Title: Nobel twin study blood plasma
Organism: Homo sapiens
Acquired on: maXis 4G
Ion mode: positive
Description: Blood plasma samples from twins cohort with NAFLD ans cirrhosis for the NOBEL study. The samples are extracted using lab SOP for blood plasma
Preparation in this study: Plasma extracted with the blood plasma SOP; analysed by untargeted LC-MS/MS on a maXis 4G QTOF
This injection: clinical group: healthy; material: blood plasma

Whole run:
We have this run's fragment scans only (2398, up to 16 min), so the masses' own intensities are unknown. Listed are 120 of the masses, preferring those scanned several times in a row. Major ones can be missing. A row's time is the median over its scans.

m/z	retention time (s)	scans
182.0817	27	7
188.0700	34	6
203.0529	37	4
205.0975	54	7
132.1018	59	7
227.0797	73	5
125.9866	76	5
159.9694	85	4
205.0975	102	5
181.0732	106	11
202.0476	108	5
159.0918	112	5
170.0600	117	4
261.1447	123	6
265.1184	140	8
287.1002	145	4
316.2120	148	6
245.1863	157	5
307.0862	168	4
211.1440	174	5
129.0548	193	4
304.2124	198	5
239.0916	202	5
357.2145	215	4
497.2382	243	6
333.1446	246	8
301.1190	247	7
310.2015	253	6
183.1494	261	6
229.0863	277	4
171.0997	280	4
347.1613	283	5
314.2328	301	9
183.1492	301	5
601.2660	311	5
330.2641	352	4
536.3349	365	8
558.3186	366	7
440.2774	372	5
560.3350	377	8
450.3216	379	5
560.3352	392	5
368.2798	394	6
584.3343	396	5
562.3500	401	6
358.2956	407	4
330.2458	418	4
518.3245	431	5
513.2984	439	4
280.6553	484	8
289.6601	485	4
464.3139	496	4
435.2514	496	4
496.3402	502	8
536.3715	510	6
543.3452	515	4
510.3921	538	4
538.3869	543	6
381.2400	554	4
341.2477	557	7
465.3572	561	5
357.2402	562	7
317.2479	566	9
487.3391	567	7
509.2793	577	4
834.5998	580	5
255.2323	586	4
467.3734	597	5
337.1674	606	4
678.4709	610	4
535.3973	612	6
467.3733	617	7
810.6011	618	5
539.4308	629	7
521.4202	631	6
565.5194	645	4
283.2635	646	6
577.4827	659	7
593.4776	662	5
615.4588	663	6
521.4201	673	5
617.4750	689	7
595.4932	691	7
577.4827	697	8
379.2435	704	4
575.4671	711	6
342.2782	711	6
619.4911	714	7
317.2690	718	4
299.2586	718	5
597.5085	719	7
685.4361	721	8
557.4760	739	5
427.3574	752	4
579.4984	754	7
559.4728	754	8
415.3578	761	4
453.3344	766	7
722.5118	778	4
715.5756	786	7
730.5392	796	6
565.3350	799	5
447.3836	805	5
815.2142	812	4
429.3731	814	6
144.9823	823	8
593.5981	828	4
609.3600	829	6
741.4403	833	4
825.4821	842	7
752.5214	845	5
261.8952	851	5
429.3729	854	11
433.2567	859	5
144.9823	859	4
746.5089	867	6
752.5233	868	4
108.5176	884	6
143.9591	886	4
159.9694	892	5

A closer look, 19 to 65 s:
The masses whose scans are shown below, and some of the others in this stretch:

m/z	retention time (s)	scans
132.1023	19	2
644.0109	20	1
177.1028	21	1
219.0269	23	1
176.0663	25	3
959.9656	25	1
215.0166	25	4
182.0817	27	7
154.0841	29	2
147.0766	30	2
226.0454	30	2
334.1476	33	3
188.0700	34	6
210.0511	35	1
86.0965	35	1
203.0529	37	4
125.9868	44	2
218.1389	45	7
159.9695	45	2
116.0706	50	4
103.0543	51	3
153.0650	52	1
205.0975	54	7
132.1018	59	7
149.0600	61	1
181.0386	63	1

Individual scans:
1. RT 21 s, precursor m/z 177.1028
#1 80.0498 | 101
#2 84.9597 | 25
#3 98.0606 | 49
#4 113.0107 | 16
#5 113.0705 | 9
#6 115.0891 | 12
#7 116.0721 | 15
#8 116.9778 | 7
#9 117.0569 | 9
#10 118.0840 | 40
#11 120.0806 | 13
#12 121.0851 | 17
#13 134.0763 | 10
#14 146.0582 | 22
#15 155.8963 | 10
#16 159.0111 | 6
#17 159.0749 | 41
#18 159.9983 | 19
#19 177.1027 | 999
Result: Ion C10H13N2O+, likely [M+H]+ of C10H12N2O; structure open.

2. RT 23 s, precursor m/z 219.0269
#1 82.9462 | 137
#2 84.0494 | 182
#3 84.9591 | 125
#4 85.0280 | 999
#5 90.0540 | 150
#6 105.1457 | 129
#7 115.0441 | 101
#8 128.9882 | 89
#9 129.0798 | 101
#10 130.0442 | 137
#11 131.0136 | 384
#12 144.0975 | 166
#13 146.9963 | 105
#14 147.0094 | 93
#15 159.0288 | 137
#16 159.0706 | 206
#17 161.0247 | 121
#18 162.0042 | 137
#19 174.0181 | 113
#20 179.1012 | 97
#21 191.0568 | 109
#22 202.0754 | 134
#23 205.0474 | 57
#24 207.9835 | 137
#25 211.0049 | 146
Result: Fragments with one fitting formula: 85.0280 C4H5O2+. No confident formula. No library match.

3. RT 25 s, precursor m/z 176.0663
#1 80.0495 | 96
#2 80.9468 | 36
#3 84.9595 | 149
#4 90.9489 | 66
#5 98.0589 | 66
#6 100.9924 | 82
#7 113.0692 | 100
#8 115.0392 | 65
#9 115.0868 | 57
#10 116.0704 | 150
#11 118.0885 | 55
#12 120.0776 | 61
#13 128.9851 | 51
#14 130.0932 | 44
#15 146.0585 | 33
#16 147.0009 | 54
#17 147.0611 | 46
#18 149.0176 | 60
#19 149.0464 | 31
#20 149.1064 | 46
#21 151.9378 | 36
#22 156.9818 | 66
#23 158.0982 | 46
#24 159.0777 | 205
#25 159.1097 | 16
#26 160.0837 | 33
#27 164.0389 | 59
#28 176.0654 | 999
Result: Fragments with one fitting formula: 115.0392 C5H7O3+, 80.0495 C5H6N+. No confident formula. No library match.

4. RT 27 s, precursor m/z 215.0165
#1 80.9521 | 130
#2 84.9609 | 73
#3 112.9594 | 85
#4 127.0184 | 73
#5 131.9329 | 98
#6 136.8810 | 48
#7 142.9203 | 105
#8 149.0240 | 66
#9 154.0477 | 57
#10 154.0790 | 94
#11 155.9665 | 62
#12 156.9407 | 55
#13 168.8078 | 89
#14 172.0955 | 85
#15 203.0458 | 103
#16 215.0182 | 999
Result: Reads as inorganic or metal-containing ion.

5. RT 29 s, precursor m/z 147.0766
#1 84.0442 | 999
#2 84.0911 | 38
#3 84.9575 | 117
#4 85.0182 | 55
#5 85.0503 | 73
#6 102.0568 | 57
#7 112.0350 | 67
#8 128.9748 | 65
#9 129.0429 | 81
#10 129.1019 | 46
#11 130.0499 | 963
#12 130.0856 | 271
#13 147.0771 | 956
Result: [M+H]+ of C5H10N2O3, probably Glutamine, NC(=O)CCC(N)C(=O)O. Likely class: Carboxylic acids and derivatives. This scan alone may not settle the call.
Candidates for C5H10N2O3 [M+H]+, with the chance of each: Glutamine, NC(=O)CCC(N)C(=O)O 75% | something else 25%
Peak assignments: m/z 84.0442 C4H6NO+ loss of CH5NO2 | m/z 130.0499 C5H8NO3+ loss of NH3 | m/z 147.0771 C5H11N2O3+ precursor

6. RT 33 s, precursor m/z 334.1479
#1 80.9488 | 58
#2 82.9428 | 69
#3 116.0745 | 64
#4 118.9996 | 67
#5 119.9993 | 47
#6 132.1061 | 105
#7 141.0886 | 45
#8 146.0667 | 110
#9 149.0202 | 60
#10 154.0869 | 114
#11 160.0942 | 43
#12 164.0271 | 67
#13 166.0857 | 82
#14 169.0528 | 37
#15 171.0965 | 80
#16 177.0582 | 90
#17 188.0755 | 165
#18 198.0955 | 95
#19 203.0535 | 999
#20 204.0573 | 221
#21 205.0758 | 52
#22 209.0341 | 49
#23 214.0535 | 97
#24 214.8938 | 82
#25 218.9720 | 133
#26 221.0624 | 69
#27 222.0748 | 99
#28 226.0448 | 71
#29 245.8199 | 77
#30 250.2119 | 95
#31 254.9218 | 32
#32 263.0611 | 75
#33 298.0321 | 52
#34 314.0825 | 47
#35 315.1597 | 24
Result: Ion C18H24NO3S+, likely [M+H]+ of C18H23NO3S; structure open. This scan alone may not settle the call.
Peak assignments: m/z 154.0869 C8H12NO2+ | m/z 166.0857 C9H12NO2+ | m/z 177.0582 C7H13O3S+ | m/z 198.0955 C10H16NOS+ | m/z 203.0535 C12H11OS+ | m/z 214.0535 C9H12NO3S+ | m/z 221.0624 C12H13O2S+

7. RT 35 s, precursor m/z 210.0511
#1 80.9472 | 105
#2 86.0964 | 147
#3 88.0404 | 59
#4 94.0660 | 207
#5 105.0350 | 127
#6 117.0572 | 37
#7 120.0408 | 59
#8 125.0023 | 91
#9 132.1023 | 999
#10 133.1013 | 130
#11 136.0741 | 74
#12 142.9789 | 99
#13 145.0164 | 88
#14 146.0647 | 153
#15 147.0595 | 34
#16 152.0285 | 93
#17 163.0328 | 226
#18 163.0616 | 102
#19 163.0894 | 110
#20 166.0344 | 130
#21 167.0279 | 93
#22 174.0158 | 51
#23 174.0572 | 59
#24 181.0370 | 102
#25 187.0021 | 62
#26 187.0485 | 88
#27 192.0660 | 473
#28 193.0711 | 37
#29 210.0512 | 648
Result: Fragments with one fitting formula: 86.0964 C5H12N+. No confident formula. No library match.

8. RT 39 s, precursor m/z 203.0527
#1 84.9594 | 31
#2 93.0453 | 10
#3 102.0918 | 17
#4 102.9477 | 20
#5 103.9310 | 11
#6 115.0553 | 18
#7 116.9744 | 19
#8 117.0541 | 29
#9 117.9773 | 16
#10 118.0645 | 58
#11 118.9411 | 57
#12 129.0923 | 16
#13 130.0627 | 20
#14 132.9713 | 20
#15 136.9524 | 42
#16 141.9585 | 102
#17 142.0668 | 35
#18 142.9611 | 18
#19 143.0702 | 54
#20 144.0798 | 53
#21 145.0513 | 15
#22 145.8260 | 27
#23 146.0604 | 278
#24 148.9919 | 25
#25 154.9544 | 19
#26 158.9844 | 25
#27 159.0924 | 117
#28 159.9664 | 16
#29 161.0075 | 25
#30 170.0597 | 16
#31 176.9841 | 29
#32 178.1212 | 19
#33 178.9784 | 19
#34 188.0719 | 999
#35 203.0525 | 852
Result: Likely calcium adduct ion: CaC6H15N2OS+.

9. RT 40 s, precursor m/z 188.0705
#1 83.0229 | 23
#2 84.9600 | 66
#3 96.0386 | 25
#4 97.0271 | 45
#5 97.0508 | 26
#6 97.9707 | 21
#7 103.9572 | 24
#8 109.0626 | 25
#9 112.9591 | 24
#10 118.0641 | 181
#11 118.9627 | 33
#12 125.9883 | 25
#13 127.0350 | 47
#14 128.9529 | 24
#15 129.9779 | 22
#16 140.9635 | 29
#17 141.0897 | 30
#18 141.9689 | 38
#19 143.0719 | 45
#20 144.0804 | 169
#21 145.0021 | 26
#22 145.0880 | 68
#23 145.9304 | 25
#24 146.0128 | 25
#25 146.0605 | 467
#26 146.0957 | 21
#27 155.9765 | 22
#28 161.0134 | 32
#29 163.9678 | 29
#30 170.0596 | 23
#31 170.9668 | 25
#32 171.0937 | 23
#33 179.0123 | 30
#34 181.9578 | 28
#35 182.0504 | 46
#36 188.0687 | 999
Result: Mass differences fit C2H2O to 146.0605, CO2 to 144.0804. Fragments with one fitting formula: 144.0804 C10H10N+, 97.0508 C3H5N4+. No confident formula. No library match.

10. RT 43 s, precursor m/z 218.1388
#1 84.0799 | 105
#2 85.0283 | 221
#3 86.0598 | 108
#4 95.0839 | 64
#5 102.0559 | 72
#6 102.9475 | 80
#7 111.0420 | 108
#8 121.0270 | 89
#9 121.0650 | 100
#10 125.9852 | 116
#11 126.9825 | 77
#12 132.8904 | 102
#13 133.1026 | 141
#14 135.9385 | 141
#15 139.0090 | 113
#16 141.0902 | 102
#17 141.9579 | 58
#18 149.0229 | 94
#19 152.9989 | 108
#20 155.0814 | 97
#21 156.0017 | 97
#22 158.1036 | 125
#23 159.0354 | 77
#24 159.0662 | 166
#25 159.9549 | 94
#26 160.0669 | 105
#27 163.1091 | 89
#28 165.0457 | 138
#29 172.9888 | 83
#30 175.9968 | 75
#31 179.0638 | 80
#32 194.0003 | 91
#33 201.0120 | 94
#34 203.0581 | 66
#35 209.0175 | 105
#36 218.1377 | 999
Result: Composition C10H20NO4+; not identified further.

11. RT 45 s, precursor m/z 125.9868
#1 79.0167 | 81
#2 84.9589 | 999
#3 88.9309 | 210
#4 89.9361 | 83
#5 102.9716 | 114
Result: Reads as inorganic or metal-containing ion.

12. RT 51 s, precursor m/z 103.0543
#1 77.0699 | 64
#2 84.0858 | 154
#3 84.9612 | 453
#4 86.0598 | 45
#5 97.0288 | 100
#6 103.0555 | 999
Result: Best ion formula, uncertain: C8H7+. Possibly formed in the source.

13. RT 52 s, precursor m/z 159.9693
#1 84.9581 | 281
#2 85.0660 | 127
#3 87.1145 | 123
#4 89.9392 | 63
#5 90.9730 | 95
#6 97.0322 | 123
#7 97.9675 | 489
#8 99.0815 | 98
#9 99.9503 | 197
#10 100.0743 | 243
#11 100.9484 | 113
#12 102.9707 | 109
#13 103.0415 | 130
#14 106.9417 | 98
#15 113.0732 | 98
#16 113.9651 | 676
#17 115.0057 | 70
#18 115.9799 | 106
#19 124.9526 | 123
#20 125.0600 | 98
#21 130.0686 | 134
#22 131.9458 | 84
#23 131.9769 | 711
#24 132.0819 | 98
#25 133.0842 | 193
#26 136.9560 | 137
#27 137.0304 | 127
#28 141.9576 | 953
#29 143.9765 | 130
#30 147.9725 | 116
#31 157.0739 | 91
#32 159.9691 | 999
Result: Reads as inorganic or metal-containing ion.

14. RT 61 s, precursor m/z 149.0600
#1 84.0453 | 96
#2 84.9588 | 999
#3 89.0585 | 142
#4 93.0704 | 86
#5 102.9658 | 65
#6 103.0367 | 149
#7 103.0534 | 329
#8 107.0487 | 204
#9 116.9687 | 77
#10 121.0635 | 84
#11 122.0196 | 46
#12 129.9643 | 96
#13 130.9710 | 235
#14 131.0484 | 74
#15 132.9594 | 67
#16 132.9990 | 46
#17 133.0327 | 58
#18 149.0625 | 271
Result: Composition C9H9O2+; not identified further. This scan alone may not settle the call. Much of the strong signal is not assigned to this ion.

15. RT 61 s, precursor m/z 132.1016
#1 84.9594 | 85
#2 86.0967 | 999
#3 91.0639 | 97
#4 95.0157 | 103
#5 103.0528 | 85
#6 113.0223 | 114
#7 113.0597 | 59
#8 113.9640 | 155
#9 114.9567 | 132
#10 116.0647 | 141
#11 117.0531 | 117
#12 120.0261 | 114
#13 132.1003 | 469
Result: Ion C6H14NO2+, likely [M+H]+ of C6H13NO2; structure open. Likely class: Carboxylic acids and derivatives. This scan alone may not settle the call.
Candidates for C6H13NO2 [M+H]+, with the chance of each: Leucine, CC(C)CC(N)C(=O)O 16% | Isoleucine, CCC(C)C(N)C(=O)O 3% | something else 81%
Peak assignments: m/z 86.0967 C5H12N+ loss of CH2O2

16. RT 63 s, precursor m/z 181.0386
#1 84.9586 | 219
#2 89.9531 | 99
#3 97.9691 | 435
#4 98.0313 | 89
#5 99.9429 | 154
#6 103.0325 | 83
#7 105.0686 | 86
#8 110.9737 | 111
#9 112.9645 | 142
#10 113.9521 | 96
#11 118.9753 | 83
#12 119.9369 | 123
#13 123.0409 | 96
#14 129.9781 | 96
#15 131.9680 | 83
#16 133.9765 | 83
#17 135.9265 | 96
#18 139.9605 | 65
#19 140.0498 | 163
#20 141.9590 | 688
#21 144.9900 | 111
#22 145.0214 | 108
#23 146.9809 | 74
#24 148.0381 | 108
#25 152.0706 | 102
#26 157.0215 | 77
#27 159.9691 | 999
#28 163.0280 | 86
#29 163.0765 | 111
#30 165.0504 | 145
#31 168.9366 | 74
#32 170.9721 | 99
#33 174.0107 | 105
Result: Reads as inorganic or metal-containing ion.

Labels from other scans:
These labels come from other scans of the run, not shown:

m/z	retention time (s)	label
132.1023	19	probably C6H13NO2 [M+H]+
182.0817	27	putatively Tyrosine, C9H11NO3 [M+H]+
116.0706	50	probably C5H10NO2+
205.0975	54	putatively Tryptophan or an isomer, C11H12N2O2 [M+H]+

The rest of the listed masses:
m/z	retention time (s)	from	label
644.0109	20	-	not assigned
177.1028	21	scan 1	probably C10H12N2O [M+H]+
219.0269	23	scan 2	not assigned
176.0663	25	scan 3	not assigned
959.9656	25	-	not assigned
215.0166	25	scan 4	probably an inorganic or metal-containing ion
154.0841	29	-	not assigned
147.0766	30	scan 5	likely Glutamine, C5H10N2O3 [M+H]+
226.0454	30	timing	probably [M+2Na-H]+ of the molecule that gives 182.0817 (putatively Tyrosine)
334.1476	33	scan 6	probably C18H23NO3S [M+H]+
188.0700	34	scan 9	not assigned
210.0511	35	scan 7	not assigned
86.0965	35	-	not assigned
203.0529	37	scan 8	probably a calcium adduct ion
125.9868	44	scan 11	probably an inorganic or metal-containing ion
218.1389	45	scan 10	probably C10H20NO4+
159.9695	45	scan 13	probably an inorganic or metal-containing ion
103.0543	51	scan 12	tentatively C8H7+
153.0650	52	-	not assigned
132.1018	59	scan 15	probably C6H13NO2 [M+H]+
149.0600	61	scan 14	probably C9H9O2+ (the spectrum may be mixed)
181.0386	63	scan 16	probably an inorganic or metal-containing ion

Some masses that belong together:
- At 27 s, 2 masses probably come from one molecule, putatively Tyrosine (C9H11NO3): 182.0817 [M+H]+ and 226.0454 [M+2Na-H]+.